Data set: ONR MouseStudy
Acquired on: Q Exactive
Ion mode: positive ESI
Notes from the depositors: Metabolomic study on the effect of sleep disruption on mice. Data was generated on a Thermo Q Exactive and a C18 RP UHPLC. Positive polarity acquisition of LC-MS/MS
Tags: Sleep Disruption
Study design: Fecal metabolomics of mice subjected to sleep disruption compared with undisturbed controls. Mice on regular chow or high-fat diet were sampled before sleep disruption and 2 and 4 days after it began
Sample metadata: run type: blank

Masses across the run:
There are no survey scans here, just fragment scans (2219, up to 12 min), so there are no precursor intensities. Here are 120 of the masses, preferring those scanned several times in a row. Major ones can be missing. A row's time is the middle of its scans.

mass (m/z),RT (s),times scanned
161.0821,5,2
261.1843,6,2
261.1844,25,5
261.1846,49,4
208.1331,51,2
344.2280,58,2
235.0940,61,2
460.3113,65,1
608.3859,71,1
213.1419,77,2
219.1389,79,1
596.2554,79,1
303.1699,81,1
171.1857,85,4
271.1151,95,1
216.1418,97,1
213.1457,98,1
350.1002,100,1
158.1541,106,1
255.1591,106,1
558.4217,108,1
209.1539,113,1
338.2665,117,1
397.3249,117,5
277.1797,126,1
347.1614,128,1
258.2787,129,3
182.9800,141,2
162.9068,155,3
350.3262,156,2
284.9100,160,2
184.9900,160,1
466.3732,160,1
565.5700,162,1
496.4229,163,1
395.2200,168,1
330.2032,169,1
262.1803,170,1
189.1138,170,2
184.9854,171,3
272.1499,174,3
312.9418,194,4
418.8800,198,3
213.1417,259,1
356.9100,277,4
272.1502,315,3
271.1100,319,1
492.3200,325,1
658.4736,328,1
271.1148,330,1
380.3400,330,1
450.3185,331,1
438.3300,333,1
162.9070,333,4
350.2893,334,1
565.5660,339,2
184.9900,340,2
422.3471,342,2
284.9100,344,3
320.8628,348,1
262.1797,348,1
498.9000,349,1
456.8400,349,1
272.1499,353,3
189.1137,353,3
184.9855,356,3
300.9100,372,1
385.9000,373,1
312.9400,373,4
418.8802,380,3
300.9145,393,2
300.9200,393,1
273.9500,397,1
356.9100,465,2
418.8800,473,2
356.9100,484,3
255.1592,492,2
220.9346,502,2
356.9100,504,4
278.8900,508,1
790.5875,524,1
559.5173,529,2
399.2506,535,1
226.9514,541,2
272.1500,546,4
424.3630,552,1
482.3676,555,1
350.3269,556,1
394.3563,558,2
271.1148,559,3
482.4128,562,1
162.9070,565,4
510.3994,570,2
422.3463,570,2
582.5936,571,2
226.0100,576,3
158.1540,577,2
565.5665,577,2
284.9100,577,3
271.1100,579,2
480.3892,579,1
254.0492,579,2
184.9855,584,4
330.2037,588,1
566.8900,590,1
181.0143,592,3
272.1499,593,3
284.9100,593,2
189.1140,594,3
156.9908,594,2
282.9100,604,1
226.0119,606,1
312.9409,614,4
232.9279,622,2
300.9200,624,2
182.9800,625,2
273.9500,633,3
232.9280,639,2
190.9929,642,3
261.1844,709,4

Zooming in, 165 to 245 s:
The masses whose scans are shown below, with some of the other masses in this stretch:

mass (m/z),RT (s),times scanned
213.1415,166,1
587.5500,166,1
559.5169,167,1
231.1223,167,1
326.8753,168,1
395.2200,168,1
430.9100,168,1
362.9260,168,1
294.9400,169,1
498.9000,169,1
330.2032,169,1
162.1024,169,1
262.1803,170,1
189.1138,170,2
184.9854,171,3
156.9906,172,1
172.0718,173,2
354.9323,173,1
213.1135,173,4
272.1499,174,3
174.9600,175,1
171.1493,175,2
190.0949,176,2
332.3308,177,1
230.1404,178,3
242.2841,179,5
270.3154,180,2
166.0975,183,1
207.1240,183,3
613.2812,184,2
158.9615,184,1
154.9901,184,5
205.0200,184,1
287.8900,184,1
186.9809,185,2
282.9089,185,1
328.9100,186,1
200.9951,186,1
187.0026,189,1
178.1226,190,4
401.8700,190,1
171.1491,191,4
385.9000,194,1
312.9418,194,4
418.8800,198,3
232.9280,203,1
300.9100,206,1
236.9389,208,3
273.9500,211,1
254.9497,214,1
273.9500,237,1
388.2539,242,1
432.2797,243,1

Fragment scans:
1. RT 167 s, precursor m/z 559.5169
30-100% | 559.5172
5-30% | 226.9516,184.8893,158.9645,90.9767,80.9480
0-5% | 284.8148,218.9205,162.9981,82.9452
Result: Likely inorganic or metal-containing ion.

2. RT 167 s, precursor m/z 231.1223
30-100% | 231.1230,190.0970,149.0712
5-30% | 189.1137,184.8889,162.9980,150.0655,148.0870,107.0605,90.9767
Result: The ion is C12H15N4O+.
Peak formulas, by exact mass:
- 107.0605 = C6H7N2+
- 148.0870 = C8H10N3+ loss of C4H5NO
- 149.0712 = C8H9N2O+ loss of C4H6N2
- 150.0655 = C7H8N3O+ loss of C5H7N
- 189.1137 = C10H13N4+ loss of C2H2O
- 190.0970 = C10H12N3O+ loss of C2H3N
- 231.1230 = precursor

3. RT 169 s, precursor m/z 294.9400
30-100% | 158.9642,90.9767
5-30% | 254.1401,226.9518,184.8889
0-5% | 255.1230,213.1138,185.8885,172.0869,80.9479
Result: Likely salt cluster ion.

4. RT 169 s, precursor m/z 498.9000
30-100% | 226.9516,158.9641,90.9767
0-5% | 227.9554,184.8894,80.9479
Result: Likely salt cluster ion.

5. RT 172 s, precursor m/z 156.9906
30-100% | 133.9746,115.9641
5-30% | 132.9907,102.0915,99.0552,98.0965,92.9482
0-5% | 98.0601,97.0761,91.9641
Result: No annotation.

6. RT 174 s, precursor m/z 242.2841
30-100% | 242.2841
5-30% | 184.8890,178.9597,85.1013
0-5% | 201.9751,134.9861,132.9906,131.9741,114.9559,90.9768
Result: The ion is C16H36N+.

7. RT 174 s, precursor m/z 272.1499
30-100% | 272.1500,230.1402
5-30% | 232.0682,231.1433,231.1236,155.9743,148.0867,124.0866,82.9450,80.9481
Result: Best ion formula, uncertain: C14H18N5O+. Another ion of the same compound would help confirm this.
Peak formulas, by exact mass:
- 124.0866 = C6H10N3+
- 148.0867 = C8H10N3+
- 230.1402 = C12H16N5+ loss of C2H2O
- 231.1236 = C12H15N4O+ loss of C2H3N
- 272.1500 = precursor

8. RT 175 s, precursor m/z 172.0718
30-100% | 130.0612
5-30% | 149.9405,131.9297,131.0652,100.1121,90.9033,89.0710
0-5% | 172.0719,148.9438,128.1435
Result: C6H10N3O3+; most likely C6H9N3O3 as [M+H]+. No structure assigned.
Peak formulas, by exact mass:
- 89.0710 = C3H9N2O+ loss of C3HNO2
- 130.0612 = C4H8N3O2+ loss of C2H2O
- 172.0719 = precursor

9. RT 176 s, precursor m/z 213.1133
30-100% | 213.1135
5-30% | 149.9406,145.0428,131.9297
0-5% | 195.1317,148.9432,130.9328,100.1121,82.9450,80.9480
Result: Likely inorganic or metal-containing ion. This scan alone may not settle the call.

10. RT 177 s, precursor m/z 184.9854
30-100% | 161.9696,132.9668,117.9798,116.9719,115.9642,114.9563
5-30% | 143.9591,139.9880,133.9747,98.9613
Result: Likely inorganic or metal-containing ion.

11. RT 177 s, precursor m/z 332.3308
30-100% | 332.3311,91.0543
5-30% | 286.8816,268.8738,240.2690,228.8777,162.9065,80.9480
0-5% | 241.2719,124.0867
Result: Benzyl-dimethyl-tetradecylammonium, CCCCCCCCCCCCCC[N+](C)(C)Cc1ccccc1 or a close isomer (C23H42N, [M]+).

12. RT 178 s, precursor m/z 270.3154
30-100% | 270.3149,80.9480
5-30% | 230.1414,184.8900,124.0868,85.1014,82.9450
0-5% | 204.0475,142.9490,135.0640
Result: Best ion formula, uncertain: C18H40N+.

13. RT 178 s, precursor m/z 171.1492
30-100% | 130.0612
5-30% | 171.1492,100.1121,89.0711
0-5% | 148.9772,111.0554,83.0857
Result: C9H19N2O+; most likely C9H18N2O as [M+H]+. No structure assigned. Much of the strong signal is not assigned to this ion.

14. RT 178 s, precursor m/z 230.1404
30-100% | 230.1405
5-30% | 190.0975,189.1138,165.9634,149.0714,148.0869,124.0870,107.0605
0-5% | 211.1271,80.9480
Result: Best ion formula, uncertain: C12H16N5+.

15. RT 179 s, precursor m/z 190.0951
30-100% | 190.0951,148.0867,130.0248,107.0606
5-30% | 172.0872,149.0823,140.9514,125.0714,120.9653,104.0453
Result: Unassigned.

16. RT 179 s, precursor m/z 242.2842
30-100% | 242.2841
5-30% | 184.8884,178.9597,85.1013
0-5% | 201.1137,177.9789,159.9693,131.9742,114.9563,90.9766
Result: The ion is C16H36N+.

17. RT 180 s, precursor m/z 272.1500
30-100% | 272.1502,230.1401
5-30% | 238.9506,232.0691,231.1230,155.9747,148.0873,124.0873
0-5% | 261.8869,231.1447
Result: Best ion formula, uncertain: C14H18N5O+. Another ion of the same compound would help confirm this.
Peak formulas, by exact mass:
- 124.0873 = C6H10N3+
- 148.0873 = C8H10N3+
- 230.1401 = C12H16N5+ loss of C2H2O
- 231.1230 = C12H15N4O+ loss of C2H3N
- 272.1502 = precursor

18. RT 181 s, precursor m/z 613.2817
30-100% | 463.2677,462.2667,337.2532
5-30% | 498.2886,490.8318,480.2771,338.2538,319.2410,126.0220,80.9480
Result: [M+NH4]+ of C26H45NO10S2; a weak lead is 3-Sulfocholyltaurine, CC(CCC(=O)NCCS(=O)(=O)O)C1CCC2C3C(O)CC4CC(OS(=O)(=O)O)CCC4(C)C3CC(O)C12C or something close to it. Class: Steroids and steroid derivatives.
Structure candidates for C26H45NO10S2 [M+NH4]+, most likely first:
- 3-Sulfocholyltaurine, CC(CCC(=O)NCCS(=O)(=O)O)C1CCC2C3C(O)CC4CC(OS(=O)(=O)O)CCC4(C)C3CC(O)C12C: 0.14
- CC(CCC(=O)NCCS(=O)(=O)O)C1CCC2C3C(OS(=O)(=O)O)CC4CC(O)CCC4(C)C3CC(O)C12C: 0.14
- CC(CCC(=O)NCCS(=O)(=O)O)C1CCC2C3C(O)CC4CC(O)CCC4(C)C3CC(OS(=O)(=O)O)C12C (in silico): 0.03
- something else: 0.69
Peak formulas, by exact mass:
- 126.0220 = C2H8NO3S+

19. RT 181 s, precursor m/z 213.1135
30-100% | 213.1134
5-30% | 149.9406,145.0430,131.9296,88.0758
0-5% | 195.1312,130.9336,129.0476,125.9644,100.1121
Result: Likely inorganic or metal-containing ion. This scan alone may not settle the call.

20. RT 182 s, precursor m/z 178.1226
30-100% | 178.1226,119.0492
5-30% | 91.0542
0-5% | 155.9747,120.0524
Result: The ion is C11H16NO+. This scan alone may not settle the call.
Peak formulas, by exact mass:
- 91.0542 = C7H7+ loss of C4H9NO
- 119.0492 = C8H7O+ loss of C3H9N
- 178.1226 = precursor

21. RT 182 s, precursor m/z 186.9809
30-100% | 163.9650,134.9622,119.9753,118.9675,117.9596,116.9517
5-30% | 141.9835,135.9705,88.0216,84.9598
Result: Likely inorganic or metal-containing ion.

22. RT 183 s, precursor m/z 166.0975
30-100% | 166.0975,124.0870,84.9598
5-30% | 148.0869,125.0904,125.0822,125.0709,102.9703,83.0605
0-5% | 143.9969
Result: Best ion formula, uncertain: C8H12N3O+.
Structure candidates for C8H11N3O [M+H]+, most likely first:
- N-(4,6-dimethylpyrimidin-2-yl)acetamide, CC(=O)Nc1nc(C)cc(C)n1: 0.04
- 1-(4,6-dimethyl-1,3,5-triazin-2-yl)propan-2-one, CC(=O)Cc1nc(C)nc(C)n1: 0.03
- N-(2,6-dimethylpyrimidin-4-yl)acetamide, CC(=O)Nc1cc(C)nc(C)n1 (in silico): 0.03
- something else: 0.90
Peak formulas, by exact mass:
- 83.0605 = C4H7N2+ loss of C4H5NO
- 124.0870 = C6H10N3+ loss of C2H2O
- 125.0709 = C6H9N2O+ loss of C2H3N
- 148.0869 = C8H10N3+ loss of H2O
- 166.0975 = precursor

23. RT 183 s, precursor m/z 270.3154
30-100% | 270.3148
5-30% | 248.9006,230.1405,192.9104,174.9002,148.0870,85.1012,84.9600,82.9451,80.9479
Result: The ion is C18H40N+.

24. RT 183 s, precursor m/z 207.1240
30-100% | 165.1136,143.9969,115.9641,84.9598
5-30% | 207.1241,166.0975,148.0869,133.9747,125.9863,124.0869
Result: The ion is C10H15N4O+. This scan alone may not settle the call. Much of the strong signal is not assigned to this ion.

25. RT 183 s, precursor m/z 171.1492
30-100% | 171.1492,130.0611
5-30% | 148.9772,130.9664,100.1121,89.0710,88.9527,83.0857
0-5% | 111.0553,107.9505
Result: C9H19N2O+; most likely C9H18N2O as [M+H]+. No structure assigned. Much of the strong signal is not assigned to this ion.

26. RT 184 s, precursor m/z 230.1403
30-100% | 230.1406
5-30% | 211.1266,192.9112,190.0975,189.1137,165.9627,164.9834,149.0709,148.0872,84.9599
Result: The ion is C12H16N5+.

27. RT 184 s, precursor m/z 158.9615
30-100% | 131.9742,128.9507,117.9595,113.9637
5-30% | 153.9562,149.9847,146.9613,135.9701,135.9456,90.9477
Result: Likely salt cluster ion.

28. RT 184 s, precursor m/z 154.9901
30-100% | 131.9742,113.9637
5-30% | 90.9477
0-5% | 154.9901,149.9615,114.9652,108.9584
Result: Likely inorganic or metal-containing ion.

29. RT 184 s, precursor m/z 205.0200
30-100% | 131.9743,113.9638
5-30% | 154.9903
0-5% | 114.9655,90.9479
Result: Likely inorganic or metal-containing ion.

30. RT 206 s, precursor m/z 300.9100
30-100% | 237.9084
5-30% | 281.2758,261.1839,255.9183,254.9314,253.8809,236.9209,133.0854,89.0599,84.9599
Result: Likely inorganic or metal-containing ion.

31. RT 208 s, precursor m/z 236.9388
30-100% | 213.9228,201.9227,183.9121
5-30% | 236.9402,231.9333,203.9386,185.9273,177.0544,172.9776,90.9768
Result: Likely inorganic or metal-containing ion.

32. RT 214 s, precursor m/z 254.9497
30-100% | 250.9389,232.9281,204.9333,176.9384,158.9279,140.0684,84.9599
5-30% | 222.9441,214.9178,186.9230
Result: Likely inorganic or metal-containing ion.

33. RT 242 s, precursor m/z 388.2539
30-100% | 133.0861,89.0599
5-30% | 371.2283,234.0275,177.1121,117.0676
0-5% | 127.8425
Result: Octaethylene glycol, OCCOCCOCCOCCOCCOCCOCCOCCO or a close isomer (C16H34O9, [M+NH4]+). Class: Organooxygen compounds.
Structure candidates for C16H34O9 [M+NH4]+, most likely first:
- Octaethylene glycol, OCCOCCOCCOCCOCCOCCOCCOCCO: 0.45
- something else: 0.55
Peak formulas, by exact mass:
- 89.0599 = C4H9O2+
- 133.0861 = C6H13O3+
- 177.1121 = C8H17O4+
- 371.2283 = C16H35O9+ loss of NH3

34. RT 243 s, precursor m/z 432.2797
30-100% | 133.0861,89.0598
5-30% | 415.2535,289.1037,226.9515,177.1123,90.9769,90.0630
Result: Nonaethylene glycol, OCCOCCOCCOCCOCCOCCOCCOCCOCCO or a close isomer (C18H38O10, [M+NH4]+). Class: Organooxygen compounds.
Structure candidates for C18H38O10 [M+NH4]+, most likely first:
- Nonaethylene glycol, OCCOCCOCCOCCOCCOCCOCCOCCOCCO: 0.43
- something else: 0.57
Peak formulas, by exact mass:
- 89.0598 = C4H9O2+
- 133.0861 = C6H13O3+
- 177.1123 = C8H17O4+
- 415.2535 = C18H39O10+ loss of NH3

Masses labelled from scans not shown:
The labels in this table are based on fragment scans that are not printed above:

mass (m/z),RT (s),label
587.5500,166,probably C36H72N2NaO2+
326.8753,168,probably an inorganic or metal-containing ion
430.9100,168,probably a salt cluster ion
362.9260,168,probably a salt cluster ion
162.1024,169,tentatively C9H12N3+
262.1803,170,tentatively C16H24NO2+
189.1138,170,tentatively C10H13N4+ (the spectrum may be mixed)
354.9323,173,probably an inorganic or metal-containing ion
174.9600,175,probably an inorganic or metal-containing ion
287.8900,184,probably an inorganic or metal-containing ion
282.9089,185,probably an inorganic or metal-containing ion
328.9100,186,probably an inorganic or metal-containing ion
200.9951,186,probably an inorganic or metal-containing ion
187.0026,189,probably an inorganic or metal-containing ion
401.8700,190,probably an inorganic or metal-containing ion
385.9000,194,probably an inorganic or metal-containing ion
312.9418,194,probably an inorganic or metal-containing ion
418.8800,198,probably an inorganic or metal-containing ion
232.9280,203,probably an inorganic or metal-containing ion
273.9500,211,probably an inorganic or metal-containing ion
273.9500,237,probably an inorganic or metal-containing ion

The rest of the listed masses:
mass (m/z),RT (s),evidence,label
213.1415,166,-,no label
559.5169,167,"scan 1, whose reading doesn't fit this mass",no label
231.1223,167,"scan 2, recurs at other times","C12H15N4O+ (perhaps background, or a peak's tail)"
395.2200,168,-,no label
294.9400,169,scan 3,probably a salt cluster ion
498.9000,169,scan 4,probably a salt cluster ion
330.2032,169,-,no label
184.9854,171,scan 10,probably an inorganic or metal-containing ion
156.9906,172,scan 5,no label
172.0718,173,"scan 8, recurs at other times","probably C6H9N3O3 [M+H]+ (perhaps background, or a peak's tail)"
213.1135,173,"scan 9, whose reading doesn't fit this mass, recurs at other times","no label (perhaps background, or a peak's tail)"
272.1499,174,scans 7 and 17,tentatively C14H18N5O+
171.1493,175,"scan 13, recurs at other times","probably C9H18N2O [M+H]+ (the spectrum may be mixed) (perhaps background, or a peak's tail)"
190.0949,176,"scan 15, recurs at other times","no label (perhaps background, or a peak's tail)"
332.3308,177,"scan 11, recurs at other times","likely Benzyl-dimethyl-tetradecylammonium or an isomer, C23H42N [M]+, usually a lab contaminant (perhaps background, or a peak's tail)"
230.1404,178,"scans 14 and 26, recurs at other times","tentatively C12H16N5+ (perhaps background, or a peak's tail)"
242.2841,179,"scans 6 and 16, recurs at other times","probably C16H36N+ (perhaps background, or a peak's tail)"
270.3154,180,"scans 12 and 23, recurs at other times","tentatively C18H40N+ (perhaps background, or a peak's tail)"
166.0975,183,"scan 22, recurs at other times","tentatively C8H12N3O+ (perhaps background, or a peak's tail)"
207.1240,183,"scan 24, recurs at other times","probably C10H15N4O+ (the spectrum may be mixed) (perhaps background, or a peak's tail)"
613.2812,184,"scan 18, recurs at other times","tentatively 3-Sulfocholyltaurine or an isomer, C26H45NO10S2 [M+NH4]+ (perhaps background, or a peak's tail)"
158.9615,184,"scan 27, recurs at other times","probably a salt cluster ion (perhaps background, or a peak's tail)"
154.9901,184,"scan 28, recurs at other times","probably an inorganic or metal-containing ion (perhaps background, or a peak's tail)"
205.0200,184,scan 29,probably an inorganic or metal-containing ion
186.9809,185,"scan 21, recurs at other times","probably an inorganic or metal-containing ion (perhaps background, or a peak's tail)"
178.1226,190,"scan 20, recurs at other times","probably C11H16NO+ (perhaps background, or a peak's tail)"
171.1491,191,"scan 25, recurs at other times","probably C9H18N2O [M+H]+ (the spectrum may be mixed) (perhaps background, or a peak's tail)"
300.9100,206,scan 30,probably an inorganic or metal-containing ion
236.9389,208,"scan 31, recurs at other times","probably an inorganic or metal-containing ion (perhaps background, or a peak's tail)"
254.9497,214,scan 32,probably an inorganic or metal-containing ion
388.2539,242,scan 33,"Octaethylene glycol or an isomer, C16H34O9 [M+NH4]+, usually a lab contaminant"
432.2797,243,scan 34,"Nonaethylene glycol or an isomer, C18H38O10 [M+NH4]+, usually a lab contaminant"